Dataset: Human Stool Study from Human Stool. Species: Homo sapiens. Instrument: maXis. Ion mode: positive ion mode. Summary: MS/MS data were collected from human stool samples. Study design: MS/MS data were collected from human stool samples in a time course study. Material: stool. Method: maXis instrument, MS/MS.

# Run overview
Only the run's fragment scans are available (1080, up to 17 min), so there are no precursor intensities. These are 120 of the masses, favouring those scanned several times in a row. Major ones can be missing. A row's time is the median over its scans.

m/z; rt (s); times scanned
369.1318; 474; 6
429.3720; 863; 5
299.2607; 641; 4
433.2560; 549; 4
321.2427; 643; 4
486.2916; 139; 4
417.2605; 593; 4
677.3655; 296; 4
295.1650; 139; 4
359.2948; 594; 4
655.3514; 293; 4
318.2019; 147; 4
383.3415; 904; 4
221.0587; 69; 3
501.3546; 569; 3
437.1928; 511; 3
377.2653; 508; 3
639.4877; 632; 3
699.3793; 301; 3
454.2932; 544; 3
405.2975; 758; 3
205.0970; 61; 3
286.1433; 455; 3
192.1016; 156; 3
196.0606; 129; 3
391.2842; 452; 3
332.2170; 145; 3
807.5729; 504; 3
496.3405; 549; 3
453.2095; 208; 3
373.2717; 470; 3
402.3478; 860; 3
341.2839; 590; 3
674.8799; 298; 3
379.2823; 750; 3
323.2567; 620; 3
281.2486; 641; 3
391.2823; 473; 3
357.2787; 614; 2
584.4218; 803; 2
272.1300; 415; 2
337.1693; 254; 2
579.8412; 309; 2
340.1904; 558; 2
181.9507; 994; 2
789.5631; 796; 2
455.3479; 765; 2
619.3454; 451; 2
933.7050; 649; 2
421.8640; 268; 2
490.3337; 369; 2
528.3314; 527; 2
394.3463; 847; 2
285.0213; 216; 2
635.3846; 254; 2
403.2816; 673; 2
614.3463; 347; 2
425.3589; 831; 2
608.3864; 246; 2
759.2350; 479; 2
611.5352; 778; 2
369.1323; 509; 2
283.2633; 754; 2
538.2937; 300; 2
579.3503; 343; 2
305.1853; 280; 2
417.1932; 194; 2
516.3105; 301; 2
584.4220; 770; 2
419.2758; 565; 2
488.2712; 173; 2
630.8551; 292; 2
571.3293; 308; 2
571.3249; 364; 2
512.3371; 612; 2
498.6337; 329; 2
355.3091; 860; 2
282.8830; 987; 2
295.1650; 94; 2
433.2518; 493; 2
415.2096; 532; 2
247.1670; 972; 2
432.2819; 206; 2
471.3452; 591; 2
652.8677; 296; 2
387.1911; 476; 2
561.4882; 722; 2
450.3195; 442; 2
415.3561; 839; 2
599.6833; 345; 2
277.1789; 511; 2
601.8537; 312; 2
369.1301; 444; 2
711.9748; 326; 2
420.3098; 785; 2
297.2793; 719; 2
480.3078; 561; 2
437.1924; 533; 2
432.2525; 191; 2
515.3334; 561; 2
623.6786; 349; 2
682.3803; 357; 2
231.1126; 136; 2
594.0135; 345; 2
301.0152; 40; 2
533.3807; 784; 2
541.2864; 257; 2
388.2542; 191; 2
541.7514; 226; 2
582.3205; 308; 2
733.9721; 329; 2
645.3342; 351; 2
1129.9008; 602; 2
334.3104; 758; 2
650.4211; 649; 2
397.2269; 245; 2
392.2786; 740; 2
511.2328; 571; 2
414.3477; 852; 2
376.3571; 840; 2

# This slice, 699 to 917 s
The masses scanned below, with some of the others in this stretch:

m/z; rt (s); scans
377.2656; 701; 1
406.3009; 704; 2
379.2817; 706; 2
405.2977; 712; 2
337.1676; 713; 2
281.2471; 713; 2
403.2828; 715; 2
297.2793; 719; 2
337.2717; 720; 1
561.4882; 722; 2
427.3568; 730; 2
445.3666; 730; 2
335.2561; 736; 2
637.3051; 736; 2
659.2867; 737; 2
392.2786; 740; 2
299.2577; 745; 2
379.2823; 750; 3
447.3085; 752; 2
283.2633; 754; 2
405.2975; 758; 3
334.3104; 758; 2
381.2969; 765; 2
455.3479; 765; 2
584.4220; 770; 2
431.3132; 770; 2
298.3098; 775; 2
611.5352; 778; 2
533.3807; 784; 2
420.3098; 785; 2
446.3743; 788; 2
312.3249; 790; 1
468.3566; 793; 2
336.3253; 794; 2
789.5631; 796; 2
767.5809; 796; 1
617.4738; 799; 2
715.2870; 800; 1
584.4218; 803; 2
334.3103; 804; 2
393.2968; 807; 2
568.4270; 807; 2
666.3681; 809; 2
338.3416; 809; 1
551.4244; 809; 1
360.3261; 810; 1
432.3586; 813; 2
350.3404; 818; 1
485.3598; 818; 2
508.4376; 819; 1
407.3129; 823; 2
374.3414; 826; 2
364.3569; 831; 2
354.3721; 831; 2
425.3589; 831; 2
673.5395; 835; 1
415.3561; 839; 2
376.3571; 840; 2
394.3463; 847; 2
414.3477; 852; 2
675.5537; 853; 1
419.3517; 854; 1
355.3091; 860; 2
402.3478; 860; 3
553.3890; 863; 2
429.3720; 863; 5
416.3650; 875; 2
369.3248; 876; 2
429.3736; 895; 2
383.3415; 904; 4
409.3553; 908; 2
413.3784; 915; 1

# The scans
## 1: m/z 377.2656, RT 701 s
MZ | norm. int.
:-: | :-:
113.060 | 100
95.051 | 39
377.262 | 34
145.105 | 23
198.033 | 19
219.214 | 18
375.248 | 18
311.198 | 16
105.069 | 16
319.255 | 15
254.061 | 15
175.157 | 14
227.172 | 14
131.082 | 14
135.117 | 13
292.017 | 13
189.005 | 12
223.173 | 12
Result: Small ions: 135.117 C10H15+.

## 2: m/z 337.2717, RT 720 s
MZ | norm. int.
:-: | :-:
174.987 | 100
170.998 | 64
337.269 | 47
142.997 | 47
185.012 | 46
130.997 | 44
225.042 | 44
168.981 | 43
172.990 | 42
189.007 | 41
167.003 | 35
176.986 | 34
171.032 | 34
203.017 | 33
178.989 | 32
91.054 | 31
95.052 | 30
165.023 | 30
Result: The ion is C19H38NaO3+. This ion alone may not settle the call. Much of the strong signal is not assigned to this ion.

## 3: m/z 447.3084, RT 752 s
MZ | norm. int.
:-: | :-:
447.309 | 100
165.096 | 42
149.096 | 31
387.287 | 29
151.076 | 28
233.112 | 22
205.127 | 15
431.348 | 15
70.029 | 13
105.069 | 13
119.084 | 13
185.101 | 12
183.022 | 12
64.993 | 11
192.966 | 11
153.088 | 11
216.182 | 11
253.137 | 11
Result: Mass differences fit C2H4O2 to 387.287. Small ions: 70.029 C3H4NO+.

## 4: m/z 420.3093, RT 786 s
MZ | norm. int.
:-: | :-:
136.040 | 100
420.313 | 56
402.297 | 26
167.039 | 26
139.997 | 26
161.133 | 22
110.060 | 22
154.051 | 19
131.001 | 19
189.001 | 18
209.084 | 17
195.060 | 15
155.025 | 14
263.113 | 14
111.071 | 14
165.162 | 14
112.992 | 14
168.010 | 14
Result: Ion formula probably C25H42NO4+.

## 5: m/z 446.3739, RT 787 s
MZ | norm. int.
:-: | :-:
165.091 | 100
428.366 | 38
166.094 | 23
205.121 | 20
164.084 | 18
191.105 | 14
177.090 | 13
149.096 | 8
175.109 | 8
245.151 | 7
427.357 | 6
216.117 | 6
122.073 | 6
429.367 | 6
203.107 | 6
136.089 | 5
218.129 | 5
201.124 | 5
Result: Mass differences fit H2O to 428.366. Candidate ion formulas, none certain: C27H48N3O2+ 0.63; C25H53NO3P+ 0.13. If right, neutral C27H47N3O2, [M+H]+. Assuming C27H48N3O2+: assigned product ions: 428.366 C27H46N3O+, 218.129 C12H16N3O+, 203.107 C13H15O2+, 177.090 C11H13O2+, 165.091 C10H13O2+, 149.096 C10H13O+.

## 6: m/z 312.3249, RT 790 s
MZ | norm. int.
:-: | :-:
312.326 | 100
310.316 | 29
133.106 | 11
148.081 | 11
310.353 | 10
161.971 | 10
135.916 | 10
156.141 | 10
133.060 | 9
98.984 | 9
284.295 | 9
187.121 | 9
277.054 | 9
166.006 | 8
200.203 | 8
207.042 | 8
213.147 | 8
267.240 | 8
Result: Mass differences fit C2H4 to 284.295.

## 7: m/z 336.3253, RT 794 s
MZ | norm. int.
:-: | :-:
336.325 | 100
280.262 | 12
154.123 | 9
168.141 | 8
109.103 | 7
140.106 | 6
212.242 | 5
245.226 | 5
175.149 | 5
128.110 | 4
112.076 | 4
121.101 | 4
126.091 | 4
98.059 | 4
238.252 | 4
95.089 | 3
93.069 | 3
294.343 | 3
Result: Ion formula probably C22H42NO+.

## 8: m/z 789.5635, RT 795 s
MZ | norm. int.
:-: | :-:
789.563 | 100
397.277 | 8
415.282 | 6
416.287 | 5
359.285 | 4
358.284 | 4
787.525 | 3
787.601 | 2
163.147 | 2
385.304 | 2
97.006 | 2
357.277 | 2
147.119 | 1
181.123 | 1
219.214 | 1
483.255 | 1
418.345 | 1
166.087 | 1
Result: [M+Na]+ of C48H78O7; probably CC(CCC(=O)O)C1CCC2C3C(O)CC4CC(OC(=O)CCC(C)C5CCC6C7CCC8CC(O)CCC8(C)C7CC(O)C56C)CCC4(C)C3CCC12C or a near isomer. (p = 0.78). Likely class: Steroids and steroid derivatives. A better scan would help confirm this.
Peak assignments:
  789.563 C48H78NaO7+ precursor
  397.277 C26H37O3+
  181.123 C11H17O2+
  163.147 C12H19+
Possible structures for C48H78O7 [M+Na]+ (probability):
  13% CC(CCC(=O)O)C1CCC2C3C(O)CC4CC(OC(=O)CCC(C)C5CCC6C7CCC8CC(O)CCC8(C)C7CC(O)C56C)CCC4(C)C3CCC12C
  7% CC(CCC(=O)OC1CCC2(C)C(CCC3C2CC(O)C2(C)C(C(C)CCC(=O)O)CCC32)C1)C1CCC2C3CCC4CC(O)CCC4(C)C3CC(O)C12C
  5% CC(CCC(=O)OC1CCC2(C)C(C1)CC(O)C1C2CCC2(C)C(C(C)CCC(=O)O)CCC12)C1CCC2C3C(O)CC4CC(O)CCC4(C)C3CCC12C
  3% CC(CCC(=O)OC1CC2CC(O)CCC2(C)C2CCC3(C)C(C(C)CCC(=O)O)CCC3C12)C1CCC2C3C(O)CC4CC(O)CCC4(C)C3CCC12C
  72% something else

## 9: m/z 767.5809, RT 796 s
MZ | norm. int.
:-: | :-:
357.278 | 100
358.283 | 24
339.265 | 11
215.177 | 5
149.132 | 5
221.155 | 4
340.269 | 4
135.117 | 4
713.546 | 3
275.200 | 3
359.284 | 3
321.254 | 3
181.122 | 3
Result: Comes out with scan 8, and the two masses fit one molecule, C48H78O7, as [M+Na]+ there and [M+H]+ here. The ion is then C48H79O7+.
Peak assignments:
  357.278 C24H37O2+
  339.265 C24H35O+
  221.155 C14H21O2+
  149.132 C11H17+
Possible structures for C48H78O7 [M+H]+ (probability):
  12% CC(CCC(=O)OC1CCC2(C)C(C1)CC(O)C1C2CCC2(C)C(C(C)CCC(=O)O)CCC12)C1CCC2C3C(O)CC4CC(O)CCC4(C)C3CCC12C
  8% CC(CCC(=O)OC1CCC2(C)C(CCC3C2CC(O)C2(C)C(C(C)CCC(=O)O)CCC32)C1)C1CCC2C3CCC4CC(O)CCC4(C)C3CC(O)C12C
  3% CC(CCC(=O)O)C1CCC2C3C(O)CC4CC(OC(=O)CCC(C)C5CCC6C7CCC8CC(O)CCC8(C)C7CC(O)C56C)CCC4(C)C3CCC12C
  3% CC(CCC(=O)OC1CCC2(C)C(C1)CC(O)C1C2CCC2(C)C(C(C)CCC(=O)O)CCC12)C1CCC2C3CC(O)C4CC(O)CCC4(C)C3CCC12C
  3% CC(CCC(=O)OC1CC2CC(O)CCC2(C)C2CCC3(C)C(C(C)CCC(=O)O)CCC3C12)C1CCC2C3C(O)CC4CC(O)CCC4(C)C3CCC12C
  71% something else

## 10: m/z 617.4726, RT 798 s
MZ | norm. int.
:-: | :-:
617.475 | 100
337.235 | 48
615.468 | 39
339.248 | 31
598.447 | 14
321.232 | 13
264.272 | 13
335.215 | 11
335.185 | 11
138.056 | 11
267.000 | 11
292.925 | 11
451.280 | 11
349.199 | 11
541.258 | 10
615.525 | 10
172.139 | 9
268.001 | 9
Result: Ion formula probably C36H66NaO6+. A better scan would help confirm this.

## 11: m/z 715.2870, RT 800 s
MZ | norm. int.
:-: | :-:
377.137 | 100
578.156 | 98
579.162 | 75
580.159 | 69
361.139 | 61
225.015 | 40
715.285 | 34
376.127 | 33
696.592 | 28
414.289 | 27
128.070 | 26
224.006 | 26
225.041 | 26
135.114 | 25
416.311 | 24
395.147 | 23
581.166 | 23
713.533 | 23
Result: Ion formula probably C42H44NaO9+. A better scan would help confirm this. (p = 0.72).
Peak assignments:
  715.285 C42H44NaO9+ precursor
  361.139 C21H22NaO4+
  225.041 C10H9O6+
  225.015 C11H6NaO4+
Possible structures for C42H44O9 [M+Na]+ (probability):
  26% CC(C)=CCCC(C)=CCOc1c2c(cc3occc13)OC1(C=C2)OC(CCC(C)=CCOc2c3ccoc3cc3oc(=O)ccc23)C(C)(C)O1
  6% C=C(C)C(CCC(C)=CCc1c2ccoc2cc2oc(=O)ccc12)OC(C)(C)C(O)CCC(C)=CCOc1c2ccoc2cc2oc(=O)ccc12
  68% something else

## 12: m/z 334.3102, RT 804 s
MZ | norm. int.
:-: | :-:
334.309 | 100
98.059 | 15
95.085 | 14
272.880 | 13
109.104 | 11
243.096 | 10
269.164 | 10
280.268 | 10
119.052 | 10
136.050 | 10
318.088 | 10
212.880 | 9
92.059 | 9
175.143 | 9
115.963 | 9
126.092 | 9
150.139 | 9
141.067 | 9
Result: Ion formula probably C22H40NO+. A better scan would help confirm this.

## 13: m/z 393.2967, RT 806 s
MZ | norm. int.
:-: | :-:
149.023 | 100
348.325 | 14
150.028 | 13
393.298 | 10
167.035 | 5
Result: Likely formula C22H42O4 ([M+Na]+, ion C22H42NaO4+).

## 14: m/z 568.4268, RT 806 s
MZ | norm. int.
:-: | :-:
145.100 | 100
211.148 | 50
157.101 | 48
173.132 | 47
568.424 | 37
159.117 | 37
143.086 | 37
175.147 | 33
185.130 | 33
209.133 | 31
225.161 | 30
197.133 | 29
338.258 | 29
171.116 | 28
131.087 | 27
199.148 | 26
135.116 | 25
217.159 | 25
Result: Small ions: 159.117 C12H15+, 157.101 C12H13+, 143.086 C11H11+, 131.087 C10H11+.

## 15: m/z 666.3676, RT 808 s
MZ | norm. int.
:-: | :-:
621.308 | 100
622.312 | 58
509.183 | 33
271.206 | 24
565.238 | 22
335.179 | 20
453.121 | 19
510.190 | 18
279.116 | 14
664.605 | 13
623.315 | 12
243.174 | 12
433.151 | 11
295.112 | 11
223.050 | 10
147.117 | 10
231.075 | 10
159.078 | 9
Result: Mass differences fit C2H7N to 621.308. Small ions: 147.117 C11H15+.

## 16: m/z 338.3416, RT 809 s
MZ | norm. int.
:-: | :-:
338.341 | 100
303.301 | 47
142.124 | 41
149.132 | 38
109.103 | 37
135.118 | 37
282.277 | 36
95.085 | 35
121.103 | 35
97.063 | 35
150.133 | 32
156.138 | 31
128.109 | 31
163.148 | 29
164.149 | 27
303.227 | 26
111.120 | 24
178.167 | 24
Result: Ion formula probably C22H44NO+. Much of the strong signal is not assigned to this ion.

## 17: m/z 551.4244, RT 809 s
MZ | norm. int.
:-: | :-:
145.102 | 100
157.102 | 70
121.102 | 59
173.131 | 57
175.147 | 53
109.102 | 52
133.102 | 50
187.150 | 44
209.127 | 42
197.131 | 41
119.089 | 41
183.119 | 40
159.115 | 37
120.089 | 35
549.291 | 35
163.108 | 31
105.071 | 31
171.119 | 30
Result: Ion formula probably C40H55O+. (p = 0.88). Likely class: Prenol lipids.
Peak assignments:
  197.131 C15H17+
  175.147 C13H19+
  173.131 C13H17+
  159.115 C12H15+
  157.102 C12H13+
  145.102 C11H13+
  133.102 C10H13+
  121.102 C9H13+
  109.102 C8H13+
  105.071 C8H9+

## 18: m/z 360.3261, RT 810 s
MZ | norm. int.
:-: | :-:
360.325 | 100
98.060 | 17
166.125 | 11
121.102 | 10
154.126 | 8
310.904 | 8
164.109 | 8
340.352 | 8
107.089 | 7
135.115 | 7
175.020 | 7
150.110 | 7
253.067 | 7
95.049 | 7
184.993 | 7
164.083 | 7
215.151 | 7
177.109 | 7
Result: Ion formula probably C22H43NNaO+. This ion alone may not settle the call.

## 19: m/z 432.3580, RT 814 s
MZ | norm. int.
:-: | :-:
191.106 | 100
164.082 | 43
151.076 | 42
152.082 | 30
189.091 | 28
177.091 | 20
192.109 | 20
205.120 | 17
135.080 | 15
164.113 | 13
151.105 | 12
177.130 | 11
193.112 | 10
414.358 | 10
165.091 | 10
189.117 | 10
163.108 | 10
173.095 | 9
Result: Candidate ion formulas, none certain: C26H46N3O2+ 0.22.

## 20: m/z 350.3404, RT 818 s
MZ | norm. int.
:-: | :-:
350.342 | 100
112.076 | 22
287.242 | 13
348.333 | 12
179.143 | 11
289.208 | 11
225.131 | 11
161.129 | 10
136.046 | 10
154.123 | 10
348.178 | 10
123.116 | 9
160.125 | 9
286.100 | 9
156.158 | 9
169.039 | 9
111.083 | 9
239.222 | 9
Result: Ion formula probably C23H44NO+. A better scan would help confirm this.

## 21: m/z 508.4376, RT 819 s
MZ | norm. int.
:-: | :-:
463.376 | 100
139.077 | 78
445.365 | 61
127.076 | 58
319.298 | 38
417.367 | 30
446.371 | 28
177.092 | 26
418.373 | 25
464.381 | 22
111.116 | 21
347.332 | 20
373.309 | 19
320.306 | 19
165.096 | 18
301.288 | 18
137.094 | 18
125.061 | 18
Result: Small ions: 125.061 C7H9O2+, 111.116 C8H15+. Candidate ion formulas, none certain: C31H58NO4+ 0.33.

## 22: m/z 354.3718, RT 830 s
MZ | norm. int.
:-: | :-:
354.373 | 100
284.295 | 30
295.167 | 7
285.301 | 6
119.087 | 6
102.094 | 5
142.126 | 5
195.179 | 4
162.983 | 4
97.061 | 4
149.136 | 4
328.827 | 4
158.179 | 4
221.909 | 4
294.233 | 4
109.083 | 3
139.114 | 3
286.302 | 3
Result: Ion formula probably C23H48NO+.

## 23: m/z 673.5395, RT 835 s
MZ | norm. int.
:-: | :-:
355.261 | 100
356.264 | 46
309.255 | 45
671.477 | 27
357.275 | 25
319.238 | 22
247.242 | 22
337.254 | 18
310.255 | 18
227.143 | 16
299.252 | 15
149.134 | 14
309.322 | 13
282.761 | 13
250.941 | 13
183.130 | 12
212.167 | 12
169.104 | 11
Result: [M+H]+ of C42H72O6; probably CCCCCCCCC=CCCCCCCCC(=O)OC1CCC2(C)C(C1)CC(O)C1C2CC(O)C2(C)C(C(C)CCC(=O)O)CCC12 or a near isomer. Much of the strong signal is not assigned to this ion.

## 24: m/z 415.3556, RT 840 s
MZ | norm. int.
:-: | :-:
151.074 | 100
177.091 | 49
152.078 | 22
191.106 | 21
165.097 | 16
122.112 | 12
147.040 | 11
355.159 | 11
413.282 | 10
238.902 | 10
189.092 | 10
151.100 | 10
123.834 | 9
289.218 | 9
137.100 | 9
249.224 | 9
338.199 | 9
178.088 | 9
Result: Ion formula probably C28H47O2+. Much of the strong signal is not assigned to this ion.

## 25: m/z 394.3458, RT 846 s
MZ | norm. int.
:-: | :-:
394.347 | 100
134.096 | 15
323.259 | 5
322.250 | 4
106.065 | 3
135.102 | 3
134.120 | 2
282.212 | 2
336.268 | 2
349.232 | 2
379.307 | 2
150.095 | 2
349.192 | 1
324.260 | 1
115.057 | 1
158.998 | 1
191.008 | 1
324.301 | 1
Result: Tentatively DODPA, CC(C)(C)CC(C)(C)c1ccc(Nc2ccc(C(C)(C)CC(C)(C)C)cc2)cc1 (C28H43N, [M+H]+). (p = 0.53). Likely class: Benzene and substituted derivatives.
Peak assignments:
  394.347 C28H44N+ precursor
  336.268 C24H34N+ (C4H10 lost)
  322.250 C23H32N+ (C5H12 lost)
  134.096 C9H12N+
  106.065 C7H8N+
Possible structures for C28H43N [M+H]+ (probability):
  53% DODPA, CC(C)(C)CC(C)(C)c1ccc(Nc2ccc(C(C)(C)CC(C)(C)C)cc2)cc1
  6% CCC(C)CC(C)(C)c1ccc(Nc2ccc(C(C)(C)CC(C)(C)C)cc2)cc1
  41% something else

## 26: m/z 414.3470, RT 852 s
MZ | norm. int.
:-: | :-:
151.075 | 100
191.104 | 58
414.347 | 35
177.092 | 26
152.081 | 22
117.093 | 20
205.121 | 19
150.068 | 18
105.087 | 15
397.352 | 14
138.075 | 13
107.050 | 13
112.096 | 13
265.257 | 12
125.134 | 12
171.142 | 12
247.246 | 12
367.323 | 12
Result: Small ions: 125.134 C9H17+, 107.050 C7H7O+. Candidate ion formulas, none certain: C26H44N3O+ 0.18.

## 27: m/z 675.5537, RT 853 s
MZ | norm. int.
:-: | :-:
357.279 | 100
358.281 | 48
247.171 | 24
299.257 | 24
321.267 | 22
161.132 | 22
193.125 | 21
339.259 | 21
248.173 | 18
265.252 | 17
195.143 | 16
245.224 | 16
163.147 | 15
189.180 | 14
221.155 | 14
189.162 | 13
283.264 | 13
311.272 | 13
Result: Likely formula C42H74O6 ([M+H]+, ion C42H75O6+). (p = 0.83). Likely class: Steroids and steroid derivatives. A better scan would help confirm this.
Peak assignments:
  357.279 C24H37O2+
  321.267 C17H37O5+
  311.272 C23H35+
  299.257 C18H35O3+
  283.264 C18H35O2+
  265.252 C18H33O+
  247.171 C16H23O2+
  221.155 C14H21O2+
  163.147 C12H19+
  161.132 C12H17+
Possible structures for C42H74O6 [M+H]+ (probability):
  7% CCCCCCC(O)CCCCCCCCCCC(=O)OC1CCC2(C)C(CCC3C2CC(O)C2(C)C(C(C)CCC(=O)O)CCC32)C1 (in silico)
  5% CCCCCCC(O)CCCCCCCCCCC(=O)OC1CCC2(C)C(C1)CC(O)C1C2CCC2(C)C(C(C)CCC(=O)O)CCC12 (in silico)
  88% something else

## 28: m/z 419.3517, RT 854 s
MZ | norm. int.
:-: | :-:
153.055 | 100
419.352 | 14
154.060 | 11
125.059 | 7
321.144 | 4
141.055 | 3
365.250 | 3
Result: Likely formula C27H46O3 ([M+H]+, ion C27H47O3+). A better scan would help confirm this. (p = 0.71).
Peak assignments:
  419.352 C27H47O3+ precursor
  153.055 C8H9O3+
  125.059 C7H9O2+

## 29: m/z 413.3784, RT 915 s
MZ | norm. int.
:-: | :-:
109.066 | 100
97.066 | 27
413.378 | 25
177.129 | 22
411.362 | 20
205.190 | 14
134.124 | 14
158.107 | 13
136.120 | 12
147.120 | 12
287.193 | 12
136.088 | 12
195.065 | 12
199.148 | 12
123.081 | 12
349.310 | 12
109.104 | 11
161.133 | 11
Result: Ion formula probably C29H49O+.

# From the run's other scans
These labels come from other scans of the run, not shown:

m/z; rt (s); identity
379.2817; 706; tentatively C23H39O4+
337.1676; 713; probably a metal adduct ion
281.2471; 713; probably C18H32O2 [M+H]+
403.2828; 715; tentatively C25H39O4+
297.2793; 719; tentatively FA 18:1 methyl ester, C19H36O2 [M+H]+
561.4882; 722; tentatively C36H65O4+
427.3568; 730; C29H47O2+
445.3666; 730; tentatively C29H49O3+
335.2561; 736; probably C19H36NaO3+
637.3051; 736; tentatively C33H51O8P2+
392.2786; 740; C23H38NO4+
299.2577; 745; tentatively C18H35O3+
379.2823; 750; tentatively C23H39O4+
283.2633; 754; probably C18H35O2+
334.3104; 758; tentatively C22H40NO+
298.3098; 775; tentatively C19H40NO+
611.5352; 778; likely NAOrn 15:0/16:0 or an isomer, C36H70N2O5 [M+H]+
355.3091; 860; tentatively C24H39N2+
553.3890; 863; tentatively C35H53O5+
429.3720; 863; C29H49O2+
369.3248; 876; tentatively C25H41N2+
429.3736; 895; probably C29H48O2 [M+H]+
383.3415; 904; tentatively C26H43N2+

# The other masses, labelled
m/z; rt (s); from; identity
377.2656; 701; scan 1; not assigned
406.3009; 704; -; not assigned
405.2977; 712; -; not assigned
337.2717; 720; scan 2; probably C19H38NaO3+ (the spectrum may be mixed)
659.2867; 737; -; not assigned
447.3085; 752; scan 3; not assigned
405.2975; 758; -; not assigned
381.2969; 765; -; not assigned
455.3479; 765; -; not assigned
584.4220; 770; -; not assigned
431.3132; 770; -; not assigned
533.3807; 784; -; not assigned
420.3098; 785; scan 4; tentatively C25H42NO4+
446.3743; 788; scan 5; not assigned
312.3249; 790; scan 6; not assigned
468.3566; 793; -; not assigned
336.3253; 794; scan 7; tentatively C22H42NO+
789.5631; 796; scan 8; likely CC(CCC(=O)O)C1CCC2C3C(O)CC4CC(OC(=O)CCC(C)C5CCC6C7CCC8CC(O)CCC8(C)C7CC(O)C56C)CCC4(C)C3CCC12C or an isomer, C48H78O7 [M+Na]+
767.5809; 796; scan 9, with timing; probably [M+H]+ of the molecule that gives 789.5631 (C48H78O7)
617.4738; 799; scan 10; tentatively C36H66NaO6+
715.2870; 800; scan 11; tentatively C42H44NaO9+
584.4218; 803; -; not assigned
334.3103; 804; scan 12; tentatively C22H40NO+
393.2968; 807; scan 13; probably C22H42O4 [M+Na]+
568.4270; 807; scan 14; not assigned
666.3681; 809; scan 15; not assigned
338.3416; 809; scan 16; tentatively C22H44NO+ (the spectrum may be mixed)
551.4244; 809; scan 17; tentatively C40H55O+
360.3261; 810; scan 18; tentatively C22H43NNaO+
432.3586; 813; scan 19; not assigned
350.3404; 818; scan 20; tentatively C23H44NO+
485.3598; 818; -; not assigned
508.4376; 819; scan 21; not assigned
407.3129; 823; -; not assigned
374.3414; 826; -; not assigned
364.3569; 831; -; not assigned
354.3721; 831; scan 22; tentatively C23H48NO+
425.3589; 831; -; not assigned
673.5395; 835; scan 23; likely CCCCCCCCC=CCCCCCCCC(=O)OC1CCC2(C)C(C1)CC(O)C1C2CC(O)C2(C)C(C(C)CCC(=O)O)CCC12 or an isomer, C42H72O6 [M+H]+ (the spectrum may be mixed)
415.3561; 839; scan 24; tentatively C28H47O2+ (the spectrum may be mixed)
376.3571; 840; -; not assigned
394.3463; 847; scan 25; tentatively DODPA, C28H43N [M+H]+, usually a lab contaminant
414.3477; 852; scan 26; not assigned
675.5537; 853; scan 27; probably C42H74O6 [M+H]+
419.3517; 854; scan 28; probably C27H46O3 [M+H]+
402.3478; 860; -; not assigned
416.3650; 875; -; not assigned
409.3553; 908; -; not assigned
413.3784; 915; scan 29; tentatively C29H49O+

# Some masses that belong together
- At 796 s, 2 masses probably come from one molecule, likely CC(CCC(=O)O)C1CCC2C3C(O)CC4CC(OC(=O)CCC(C)C5CCC6C7CCC8CC(O)CCC8(C)C7CC(O)C56C)CCC4(C)C3CCC12C or an isomer (C48H78O7): 789.5631 [M+Na]+ and 767.5809 [M+H]+.